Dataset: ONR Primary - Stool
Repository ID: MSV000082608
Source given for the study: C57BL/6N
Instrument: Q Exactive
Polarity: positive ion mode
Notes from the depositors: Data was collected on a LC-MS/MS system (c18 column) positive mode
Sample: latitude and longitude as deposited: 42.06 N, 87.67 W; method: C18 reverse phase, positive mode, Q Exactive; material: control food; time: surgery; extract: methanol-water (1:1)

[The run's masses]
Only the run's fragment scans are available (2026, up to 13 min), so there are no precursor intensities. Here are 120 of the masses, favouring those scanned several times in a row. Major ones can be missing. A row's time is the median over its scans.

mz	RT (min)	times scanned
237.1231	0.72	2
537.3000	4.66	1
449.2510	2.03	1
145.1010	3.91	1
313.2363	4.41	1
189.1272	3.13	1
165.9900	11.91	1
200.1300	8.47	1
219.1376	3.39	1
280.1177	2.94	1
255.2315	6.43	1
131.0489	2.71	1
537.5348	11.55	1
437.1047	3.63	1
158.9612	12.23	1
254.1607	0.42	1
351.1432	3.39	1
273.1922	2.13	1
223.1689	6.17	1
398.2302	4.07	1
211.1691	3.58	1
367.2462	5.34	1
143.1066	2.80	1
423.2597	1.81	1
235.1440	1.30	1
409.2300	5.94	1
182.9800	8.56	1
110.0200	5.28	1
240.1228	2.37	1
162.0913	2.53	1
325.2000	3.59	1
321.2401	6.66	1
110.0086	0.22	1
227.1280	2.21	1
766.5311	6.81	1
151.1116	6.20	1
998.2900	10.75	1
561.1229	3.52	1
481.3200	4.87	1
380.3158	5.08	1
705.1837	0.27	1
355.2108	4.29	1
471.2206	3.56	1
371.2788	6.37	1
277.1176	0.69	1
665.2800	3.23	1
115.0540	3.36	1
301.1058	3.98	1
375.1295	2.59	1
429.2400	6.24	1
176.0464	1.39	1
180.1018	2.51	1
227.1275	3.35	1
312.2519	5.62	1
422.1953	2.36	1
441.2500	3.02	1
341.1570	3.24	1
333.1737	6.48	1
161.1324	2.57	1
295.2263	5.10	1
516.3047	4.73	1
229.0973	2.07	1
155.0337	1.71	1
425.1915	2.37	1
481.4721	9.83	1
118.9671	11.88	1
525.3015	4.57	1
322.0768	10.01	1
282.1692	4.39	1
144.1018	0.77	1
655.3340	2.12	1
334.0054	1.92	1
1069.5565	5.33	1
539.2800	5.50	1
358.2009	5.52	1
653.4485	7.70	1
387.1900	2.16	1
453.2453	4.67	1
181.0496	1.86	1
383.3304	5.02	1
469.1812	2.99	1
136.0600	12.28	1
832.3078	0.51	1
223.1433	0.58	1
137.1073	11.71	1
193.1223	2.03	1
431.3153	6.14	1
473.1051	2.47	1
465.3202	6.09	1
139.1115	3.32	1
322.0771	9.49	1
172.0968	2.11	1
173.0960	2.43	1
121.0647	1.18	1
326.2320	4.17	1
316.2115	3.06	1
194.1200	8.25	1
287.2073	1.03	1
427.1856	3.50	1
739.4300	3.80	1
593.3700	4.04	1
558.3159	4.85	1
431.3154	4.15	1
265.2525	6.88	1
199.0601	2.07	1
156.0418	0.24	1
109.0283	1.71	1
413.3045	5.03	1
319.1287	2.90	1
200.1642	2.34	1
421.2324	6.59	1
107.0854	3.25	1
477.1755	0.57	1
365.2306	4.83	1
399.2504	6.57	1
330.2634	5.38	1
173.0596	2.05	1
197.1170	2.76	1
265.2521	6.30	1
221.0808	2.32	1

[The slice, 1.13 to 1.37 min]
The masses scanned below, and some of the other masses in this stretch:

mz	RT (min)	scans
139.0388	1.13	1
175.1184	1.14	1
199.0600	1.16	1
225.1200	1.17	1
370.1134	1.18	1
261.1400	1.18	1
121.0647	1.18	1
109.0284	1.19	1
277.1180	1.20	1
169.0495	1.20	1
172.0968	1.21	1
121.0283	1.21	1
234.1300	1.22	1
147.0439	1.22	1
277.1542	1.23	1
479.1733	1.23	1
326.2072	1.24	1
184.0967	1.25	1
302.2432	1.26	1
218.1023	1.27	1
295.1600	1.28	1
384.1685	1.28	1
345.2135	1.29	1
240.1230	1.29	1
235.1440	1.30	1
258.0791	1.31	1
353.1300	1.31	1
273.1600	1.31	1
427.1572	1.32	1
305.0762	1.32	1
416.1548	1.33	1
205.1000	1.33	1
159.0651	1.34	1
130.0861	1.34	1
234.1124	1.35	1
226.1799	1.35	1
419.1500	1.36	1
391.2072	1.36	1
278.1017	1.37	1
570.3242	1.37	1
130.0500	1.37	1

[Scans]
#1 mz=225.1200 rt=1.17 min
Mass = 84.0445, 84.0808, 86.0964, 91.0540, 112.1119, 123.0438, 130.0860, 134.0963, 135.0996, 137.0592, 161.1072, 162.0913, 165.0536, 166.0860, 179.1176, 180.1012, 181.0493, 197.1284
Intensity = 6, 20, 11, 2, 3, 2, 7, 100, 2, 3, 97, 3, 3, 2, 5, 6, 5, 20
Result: By mass alone: 130.0860 C6H12NO2+, 86.0964 C5H12N+, 84.0808 C5H10N+, 84.0445 C4H6NO+. Commonly read as 84.0808 (lysine or pipecolate immonium), though other structures fit. Formula: undetermined. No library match.

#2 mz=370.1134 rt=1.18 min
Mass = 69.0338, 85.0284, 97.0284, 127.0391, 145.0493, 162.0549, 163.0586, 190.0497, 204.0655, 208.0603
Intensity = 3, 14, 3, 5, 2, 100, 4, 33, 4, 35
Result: Likely formula C16H19NO9 ([M+H]+, ion C16H20NO9+). Likely class: Indoles and derivatives.
Possible structures for C16H19NO9 [M+H]+ (probability):
7-hydroxy-2-oxindole-3-acetic acid beta-glucoside, O=C(O)CC1C(=O)Nc2c(OC3OC(CO)C(O)C(O)C3O)cccc21: 15%
something else: 85%
Assigned peaks:
208.0603 C10H10NO4+
204.0655 C11H10NO3+
190.0497 C10H8NO3+
162.0549 C9H8NO2+
127.0391 C6H7O3+
85.0284 C4H5O2+

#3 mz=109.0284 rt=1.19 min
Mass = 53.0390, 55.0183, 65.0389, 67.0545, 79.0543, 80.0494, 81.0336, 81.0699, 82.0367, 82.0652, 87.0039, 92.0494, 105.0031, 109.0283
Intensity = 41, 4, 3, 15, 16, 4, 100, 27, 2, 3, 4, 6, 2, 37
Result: Ion formula C6H5O2+; adduct and structure open.
Possible structures (probability):
1,4-benzoquinone, O=C1C=CC(=O)C=C1 as [M+H]+: 27%
5-Hydroxymethyl-2-furancarboxaldehyde, O=Cc1ccc(CO)o1 as [M+H-H2O]+: 10%
1,2-Benzoquinone, O=C1C=CC=CC1=O as [M+H]+: 6%
something else: 57%
Assigned peaks:
109.0283 C6H5O2+ precursor
81.0336 C5H5O+
53.0390 C4H5+

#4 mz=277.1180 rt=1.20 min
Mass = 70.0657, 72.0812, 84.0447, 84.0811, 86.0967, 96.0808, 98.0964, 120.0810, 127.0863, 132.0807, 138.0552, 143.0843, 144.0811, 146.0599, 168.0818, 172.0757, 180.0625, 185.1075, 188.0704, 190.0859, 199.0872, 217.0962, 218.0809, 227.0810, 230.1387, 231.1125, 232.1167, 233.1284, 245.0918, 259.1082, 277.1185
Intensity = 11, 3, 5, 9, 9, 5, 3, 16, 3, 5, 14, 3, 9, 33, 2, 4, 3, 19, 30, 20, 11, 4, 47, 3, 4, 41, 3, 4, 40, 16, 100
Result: Likely formula C14H16N2O4 ([M+H]+, ion C14H17N2O4+).
Assigned peaks:
277.1185 C14H17N2O4+ precursor
259.1082 C14H15N2O3+
245.0918 C13H13N2O3+
233.1284 C13H17N2O2+
231.1125 C13H15N2O2+
227.0810 C13H11N2O2+
218.0809 C12H12NO3+
217.0962 C12H13N2O2+
199.0872 C12H11N2O+
190.0859 C11H12NO2+
188.0704 C11H10NO2+
185.1075 C12H13N2+
172.0757 C11H10NO+
146.0599 C9H8NO+
144.0811 C10H10N+
138.0552 C7H8NO2+
132.0807 C9H10N+
127.0863 C6H11N2O+
120.0810 C8H10N+
98.0964 C6H12N+
96.0808 C6H10N+
86.0967 C5H12N+
84.0811 C5H10N+
84.0447 C4H6NO+
72.0812 C4H10N+
70.0657 C4H8N+

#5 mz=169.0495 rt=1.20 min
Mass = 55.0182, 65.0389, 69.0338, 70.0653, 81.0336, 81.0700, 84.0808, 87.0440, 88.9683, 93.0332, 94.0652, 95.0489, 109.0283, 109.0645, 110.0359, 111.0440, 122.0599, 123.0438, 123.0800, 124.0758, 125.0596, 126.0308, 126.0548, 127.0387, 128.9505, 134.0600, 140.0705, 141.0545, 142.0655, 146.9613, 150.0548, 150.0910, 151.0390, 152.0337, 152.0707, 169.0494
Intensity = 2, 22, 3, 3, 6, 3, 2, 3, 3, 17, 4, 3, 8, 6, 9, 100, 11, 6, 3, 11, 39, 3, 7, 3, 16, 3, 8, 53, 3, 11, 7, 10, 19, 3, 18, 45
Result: Likely formula C8H8O4 ([M+H]+, ion C8H9O4+).
Assigned peaks:
169.0494 C8H9O4+ precursor
151.0390 C8H7O3+
141.0545 C7H9O3+
125.0596 C7H9O2+
123.0438 C7H7O2+
111.0440 C6H7O2+
109.0283 C6H5O2+
93.0332 C6H5O+
81.0336 C5H5O+
65.0389 C5H5+

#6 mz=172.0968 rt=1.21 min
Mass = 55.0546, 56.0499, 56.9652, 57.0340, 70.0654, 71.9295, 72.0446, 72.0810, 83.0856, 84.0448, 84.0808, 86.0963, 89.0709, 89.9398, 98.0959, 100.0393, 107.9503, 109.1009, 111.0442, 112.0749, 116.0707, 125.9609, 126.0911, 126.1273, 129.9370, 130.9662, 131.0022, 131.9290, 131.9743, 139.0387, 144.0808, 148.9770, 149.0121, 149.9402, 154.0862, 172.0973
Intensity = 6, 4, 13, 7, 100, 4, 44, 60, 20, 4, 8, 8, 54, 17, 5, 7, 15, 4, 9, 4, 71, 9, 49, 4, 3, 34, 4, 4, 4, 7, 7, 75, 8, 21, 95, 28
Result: Likely formula C8H13NO3 ([M+H]+, ion C8H14NO3+).
Possible structures for C8H13NO3 [M+H]+ (probability):
1-propanoylproline, CCC(=O)N1CCCC1C(=O)O: 14%
something else: 86%
Assigned peaks:
172.0973 C8H14NO3+ precursor
154.0862 C8H12NO2+
126.0911 C7H12NO+
116.0707 C5H10NO2+
112.0749 C6H10NO+
111.0442 C6H7O2+
100.0393 C4H6NO2+
98.0959 C6H12N+
86.0963 C5H12N+
84.0808 C5H10N+
83.0856 C6H11+
72.0810 C4H10N+
72.0446 C3H6NO+
70.0654 C4H8N+
57.0340 C3H5O+
55.0546 C4H7+

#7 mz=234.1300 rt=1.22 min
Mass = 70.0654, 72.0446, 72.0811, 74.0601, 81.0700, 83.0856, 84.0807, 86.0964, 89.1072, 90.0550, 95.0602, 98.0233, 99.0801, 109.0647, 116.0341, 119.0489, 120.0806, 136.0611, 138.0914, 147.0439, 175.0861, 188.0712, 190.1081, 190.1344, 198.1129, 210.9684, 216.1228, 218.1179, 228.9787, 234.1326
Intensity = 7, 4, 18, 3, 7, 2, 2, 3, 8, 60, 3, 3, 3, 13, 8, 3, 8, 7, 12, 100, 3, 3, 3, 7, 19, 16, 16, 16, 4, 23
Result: By mass alone: 120.0806 C8H10N+, 81.0700 C6H9+, 72.0811 C4H10N+, 70.0654 C4H8N+. Formula: undetermined. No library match.

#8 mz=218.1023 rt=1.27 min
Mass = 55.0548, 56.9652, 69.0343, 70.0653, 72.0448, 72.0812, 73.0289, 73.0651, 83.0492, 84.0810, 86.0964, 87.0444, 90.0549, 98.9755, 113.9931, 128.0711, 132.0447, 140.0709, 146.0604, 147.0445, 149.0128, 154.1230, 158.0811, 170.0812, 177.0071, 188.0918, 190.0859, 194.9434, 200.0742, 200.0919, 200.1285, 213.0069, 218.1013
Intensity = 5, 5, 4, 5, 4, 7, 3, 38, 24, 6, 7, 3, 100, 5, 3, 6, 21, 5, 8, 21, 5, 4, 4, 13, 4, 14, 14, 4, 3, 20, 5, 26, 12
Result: Likely formula C9H15NO5 ([M+H]+, ion C9H16NO5+).
Assigned peaks:
218.1013 C9H16NO5+ precursor
200.0919 C9H14NO4+
188.0918 C8H14NO4+
170.0812 C8H12NO3+
158.0811 C7H12NO3+
147.0445 C9H7O2+
146.0604 C9H8NO+
140.0709 C7H10NO2+
132.0447 C8H6NO+
128.0711 C6H10NO2+
90.0549 C3H8NO2+
86.0964 C5H12N+
84.0810 C5H10N+
83.0492 C5H7O+
73.0651 C4H9O+
72.0812 C4H10N+
72.0448 C3H6NO+
70.0653 C4H8N+
55.0548 C4H7+

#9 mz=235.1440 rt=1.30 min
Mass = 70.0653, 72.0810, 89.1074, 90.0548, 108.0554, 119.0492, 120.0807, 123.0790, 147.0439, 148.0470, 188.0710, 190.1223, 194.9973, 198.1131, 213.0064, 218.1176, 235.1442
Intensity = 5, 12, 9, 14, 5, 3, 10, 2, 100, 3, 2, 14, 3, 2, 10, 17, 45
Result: [M+H]+ of C13H18N2O2; a weak lead is Coumaroyl putrescin, NCCCCNC(=O)C=Cc1ccc(O)cc1 or something close to it.
Possible structures for C13H18N2O2 [M+H]+ (probability):
Coumaroyl putrescin, NCCCCNC(=O)C=Cc1ccc(O)cc1: 29%
something else: 71%
Assigned peaks:
235.1442 C13H19N2O2+ precursor
218.1176 C13H16NO2+
190.1223 C12H16NO+
147.0439 C9H7O2+
120.0807 C8H10N+
90.0548 C3H8NO2+
89.1074 C4H13N2+
72.0810 C4H10N+
70.0653 C4H8N+

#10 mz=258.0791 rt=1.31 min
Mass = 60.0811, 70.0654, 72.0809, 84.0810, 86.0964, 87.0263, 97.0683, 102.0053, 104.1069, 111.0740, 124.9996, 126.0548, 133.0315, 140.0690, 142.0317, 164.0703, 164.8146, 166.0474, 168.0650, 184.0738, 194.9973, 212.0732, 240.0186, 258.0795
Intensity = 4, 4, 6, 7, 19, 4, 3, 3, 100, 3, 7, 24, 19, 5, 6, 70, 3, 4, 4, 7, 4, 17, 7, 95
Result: Likely formula C11H15NO4S ([M+H]+, ion C11H16NO4S+).
Possible structures for C11H15NO4S [M+H]+ (probability):
CSCCC(C(=O)O)n1c(C)cc(O)cc1=O: 28%
CSCCC(C(=O)O)n1ccc(=O)c(O)c1C: 8%
something else: 64%
Assigned peaks:
258.0795 C11H16NO4S+ precursor
212.0732 C10H14NO2S+
164.0703 C9H10NO2+
142.0317 C6H8NOS+
133.0315 C5H9O2S+
126.0548 C6H8NO2+
86.0964 C5H12N+
84.0810 C5H10N+
72.0809 C4H10N+

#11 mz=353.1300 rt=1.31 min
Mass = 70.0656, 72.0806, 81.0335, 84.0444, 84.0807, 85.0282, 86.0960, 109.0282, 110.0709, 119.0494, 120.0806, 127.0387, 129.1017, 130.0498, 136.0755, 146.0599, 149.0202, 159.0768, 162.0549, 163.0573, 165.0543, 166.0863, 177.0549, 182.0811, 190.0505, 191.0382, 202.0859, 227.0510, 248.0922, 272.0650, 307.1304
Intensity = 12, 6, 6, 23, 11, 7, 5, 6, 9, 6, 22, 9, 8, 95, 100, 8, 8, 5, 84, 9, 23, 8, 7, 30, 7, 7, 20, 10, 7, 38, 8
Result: By mass alone: 159.0768 C6H11N2O3+, 136.0755 C8H10NO+, 130.0498 C5H8NO3+, 127.0387 C6H7O3+, 120.0806 C8H10N+, 110.0709 C5H8N3+, 109.0282 C6H5O2+, 86.0960 C5H12N+, 85.0282 C4H5O2+, 84.0807 C5H10N+, 84.0444 C4H6NO+, 81.0335 C5H5O+, 72.0806 C4H10N+, 70.0656 C4H8N+. Commonly read as 136.0755 (tyrosine immonium), 120.0806 (phenylalanine immonium), 84.0444 (glutamate or glutamine fragment), though other structures fit. Formula: undetermined. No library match.

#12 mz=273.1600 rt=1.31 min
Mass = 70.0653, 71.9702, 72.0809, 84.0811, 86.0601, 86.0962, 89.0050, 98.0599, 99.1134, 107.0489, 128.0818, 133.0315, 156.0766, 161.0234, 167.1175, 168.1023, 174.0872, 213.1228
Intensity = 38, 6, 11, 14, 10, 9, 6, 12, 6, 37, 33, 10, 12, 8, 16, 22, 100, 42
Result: By mass alone: 168.1023 C9H14NO2+, 167.1175 C9H15N2O+, 107.0489 C7H7O+, 98.0599 C5H8NO+, 86.0962 C5H12N+, 86.0601 C4H8NO+, 84.0811 C5H10N+, 72.0809 C4H10N+, 70.0653 C4H8N+. Commonly read as 70.0653 (proline immonium), though other structures fit. Formula: undetermined. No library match.

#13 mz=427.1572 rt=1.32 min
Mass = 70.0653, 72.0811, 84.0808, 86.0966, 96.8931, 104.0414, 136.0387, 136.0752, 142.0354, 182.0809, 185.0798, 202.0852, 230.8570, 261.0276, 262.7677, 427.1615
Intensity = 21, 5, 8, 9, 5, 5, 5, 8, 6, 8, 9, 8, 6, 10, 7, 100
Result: By mass alone: 86.0966 C5H12N+, 84.0808 C5H10N+, 72.0811 C4H10N+, 70.0653 C4H8N+. Commonly read as 86.0966 (leucine or isoleucine immonium), 84.0808 (lysine or pipecolate immonium), 70.0653 (proline immonium), though other structures fit. Formula: undetermined. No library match.

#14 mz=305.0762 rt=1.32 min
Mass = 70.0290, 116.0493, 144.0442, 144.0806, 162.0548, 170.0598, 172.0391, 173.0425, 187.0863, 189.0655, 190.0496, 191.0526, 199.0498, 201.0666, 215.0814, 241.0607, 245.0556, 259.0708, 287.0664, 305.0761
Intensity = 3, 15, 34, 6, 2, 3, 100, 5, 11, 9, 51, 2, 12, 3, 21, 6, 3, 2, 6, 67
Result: [M+H]+ of C14H12N2O6; a weak lead is 2-(2-oxo-1,2-dihydroquinoline-4-carboxamido)succinic acid, O=C(O)CC(NC(=O)c1cc(O)nc2ccccc12)C(=O)O or something close to it.
Possible structures for C14H12N2O6 [M+H]+ (probability):
2-(2-oxo-1,2-dihydroquinoline-4-carboxamido)succinic acid, O=C(O)CC(NC(=O)c1cc(O)nc2ccccc12)C(=O)O: 30%
something else: 70%
Assigned peaks:
305.0761 C14H13N2O6+ precursor
287.0664 C14H11N2O5+
241.0607 C13H9N2O3+
215.0814 C12H11N2O2+
199.0498 C11H7N2O2+
190.0496 C10H8NO3+
189.0655 C10H9N2O2+
187.0863 C11H11N2O+
172.0391 C10H6NO2+
144.0806 C10H10N+
144.0442 C9H6NO+
116.0493 C8H6N+

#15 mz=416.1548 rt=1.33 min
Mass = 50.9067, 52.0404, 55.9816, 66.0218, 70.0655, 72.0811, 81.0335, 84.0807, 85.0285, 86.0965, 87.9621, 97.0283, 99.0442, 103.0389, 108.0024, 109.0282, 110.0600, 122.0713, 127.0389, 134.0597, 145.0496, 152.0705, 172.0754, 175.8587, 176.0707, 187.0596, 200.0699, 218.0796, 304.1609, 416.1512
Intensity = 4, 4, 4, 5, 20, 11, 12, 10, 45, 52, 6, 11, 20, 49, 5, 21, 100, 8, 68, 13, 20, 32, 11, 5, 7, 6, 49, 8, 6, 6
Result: Ion formula C18H26NO10+; adduct and structure open. Likely class: Saccharolipids.
Assigned peaks:
416.1512 C18H26NO10+ precursor
200.0699 C12H10NO2+
187.0596 C8H11O5+
176.0707 C10H10NO2+
172.0754 C11H10NO+
152.0705 C8H10NO2+
145.0496 C6H9O4+
134.0597 C8H8NO+
127.0389 C6H7O3+
110.0600 C6H8NO+
109.0282 C6H5O2+
103.0389 C4H7O3+
99.0442 C5H7O2+
97.0283 C5H5O2+
86.0965 C5H12N+
85.0285 C4H5O2+
84.0807 C5H10N+
81.0335 C5H5O+
72.0811 C4H10N+
70.0655 C4H8N+

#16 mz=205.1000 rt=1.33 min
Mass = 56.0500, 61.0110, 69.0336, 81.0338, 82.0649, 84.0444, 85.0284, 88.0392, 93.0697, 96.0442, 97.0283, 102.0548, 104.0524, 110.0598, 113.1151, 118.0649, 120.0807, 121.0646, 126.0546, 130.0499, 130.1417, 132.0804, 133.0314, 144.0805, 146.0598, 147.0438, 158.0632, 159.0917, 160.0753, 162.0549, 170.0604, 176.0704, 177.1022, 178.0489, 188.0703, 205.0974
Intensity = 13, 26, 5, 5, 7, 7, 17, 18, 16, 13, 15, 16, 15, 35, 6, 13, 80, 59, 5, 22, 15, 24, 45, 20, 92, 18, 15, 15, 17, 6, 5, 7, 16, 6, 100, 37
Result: By mass alone: 102.0548 C4H8NO2+, 88.0392 C3H6NO2+, 85.0284 C4H5O2+, 84.0444 C4H6NO+, 82.0649 C5H8N+, 69.0336 C4H5O+, 56.0500 C3H6N+. Formula: undetermined. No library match.

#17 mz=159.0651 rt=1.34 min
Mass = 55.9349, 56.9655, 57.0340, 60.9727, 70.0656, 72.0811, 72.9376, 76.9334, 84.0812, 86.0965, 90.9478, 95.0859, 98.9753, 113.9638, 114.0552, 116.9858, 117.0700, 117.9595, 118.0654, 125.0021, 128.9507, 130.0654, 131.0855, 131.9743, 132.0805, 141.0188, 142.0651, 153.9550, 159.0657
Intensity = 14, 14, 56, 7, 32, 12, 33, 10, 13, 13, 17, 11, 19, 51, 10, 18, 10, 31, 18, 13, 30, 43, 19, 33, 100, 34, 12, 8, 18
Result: By mass alone: 114.0552 C5H8NO2+, 57.0340 C3H5O+. Formula: undetermined. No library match.

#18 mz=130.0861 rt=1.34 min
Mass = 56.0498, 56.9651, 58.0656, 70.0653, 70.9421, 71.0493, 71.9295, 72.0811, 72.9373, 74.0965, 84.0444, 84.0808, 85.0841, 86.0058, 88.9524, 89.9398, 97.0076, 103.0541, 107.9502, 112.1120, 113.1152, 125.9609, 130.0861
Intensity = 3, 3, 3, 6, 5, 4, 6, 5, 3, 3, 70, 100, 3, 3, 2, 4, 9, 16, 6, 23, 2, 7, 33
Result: Likely formula C6H11NO2 ([M+H]+, ion C6H12NO2+). A better scan would help confirm this.
Possible structures for C6H11NO2 [M+H]+ (probability):
Pipecolic acid, O=C(O)C1CCCCN1: 6%
2-imino-3-methylpentanoic acid, CCC(C)C(=N)C(=O)O: 5%
2-iminohexanoic acid, CCCCC(=N)C(=O)O: 4%
something else: 85%
Assigned peaks:
130.0861 C6H12NO2+ precursor
84.0808 C5H10N+
84.0444 C4H6NO+
72.0811 C4H10N+
70.0653 C4H8N+

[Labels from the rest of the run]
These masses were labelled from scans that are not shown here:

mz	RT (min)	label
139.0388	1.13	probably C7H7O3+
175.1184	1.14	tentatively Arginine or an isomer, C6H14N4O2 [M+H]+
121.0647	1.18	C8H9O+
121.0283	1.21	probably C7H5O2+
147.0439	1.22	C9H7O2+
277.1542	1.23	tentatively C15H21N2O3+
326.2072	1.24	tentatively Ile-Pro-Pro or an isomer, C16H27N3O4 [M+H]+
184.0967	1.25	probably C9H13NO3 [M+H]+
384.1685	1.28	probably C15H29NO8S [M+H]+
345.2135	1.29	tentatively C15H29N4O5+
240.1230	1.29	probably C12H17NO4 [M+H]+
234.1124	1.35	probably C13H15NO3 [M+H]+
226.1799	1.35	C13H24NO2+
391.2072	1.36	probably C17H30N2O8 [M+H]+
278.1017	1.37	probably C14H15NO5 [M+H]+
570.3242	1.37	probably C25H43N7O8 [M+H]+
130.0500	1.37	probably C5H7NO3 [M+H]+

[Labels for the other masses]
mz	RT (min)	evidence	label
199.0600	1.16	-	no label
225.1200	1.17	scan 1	no label
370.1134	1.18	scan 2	probably C16H19NO9 [M+H]+
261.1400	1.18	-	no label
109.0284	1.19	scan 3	C6H5O2+
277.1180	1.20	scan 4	probably C14H16N2O4 [M+H]+
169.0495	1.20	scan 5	probably C8H8O4 [M+H]+
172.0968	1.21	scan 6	probably C8H13NO3 [M+H]+
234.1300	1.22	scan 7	no label
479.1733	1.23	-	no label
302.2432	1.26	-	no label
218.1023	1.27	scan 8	probably C9H15NO5 [M+H]+
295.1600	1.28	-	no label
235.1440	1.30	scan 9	tentatively Coumaroyl putrescin or an isomer, C13H18N2O2 [M+H]+
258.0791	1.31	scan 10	probably C11H15NO4S [M+H]+
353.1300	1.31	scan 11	no label
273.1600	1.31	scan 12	no label
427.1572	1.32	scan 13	no label
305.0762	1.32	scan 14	tentatively 2-(2-oxo-1,2-dihydroquinoline-4-carboxamido)succinic acid or an isomer, C14H12N2O6 [M+H]+
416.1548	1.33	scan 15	C18H26NO10+
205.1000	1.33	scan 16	no label
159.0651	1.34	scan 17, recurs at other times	no label (perhaps background, or a peak's tail)
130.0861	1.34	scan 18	probably C6H11NO2 [M+H]+
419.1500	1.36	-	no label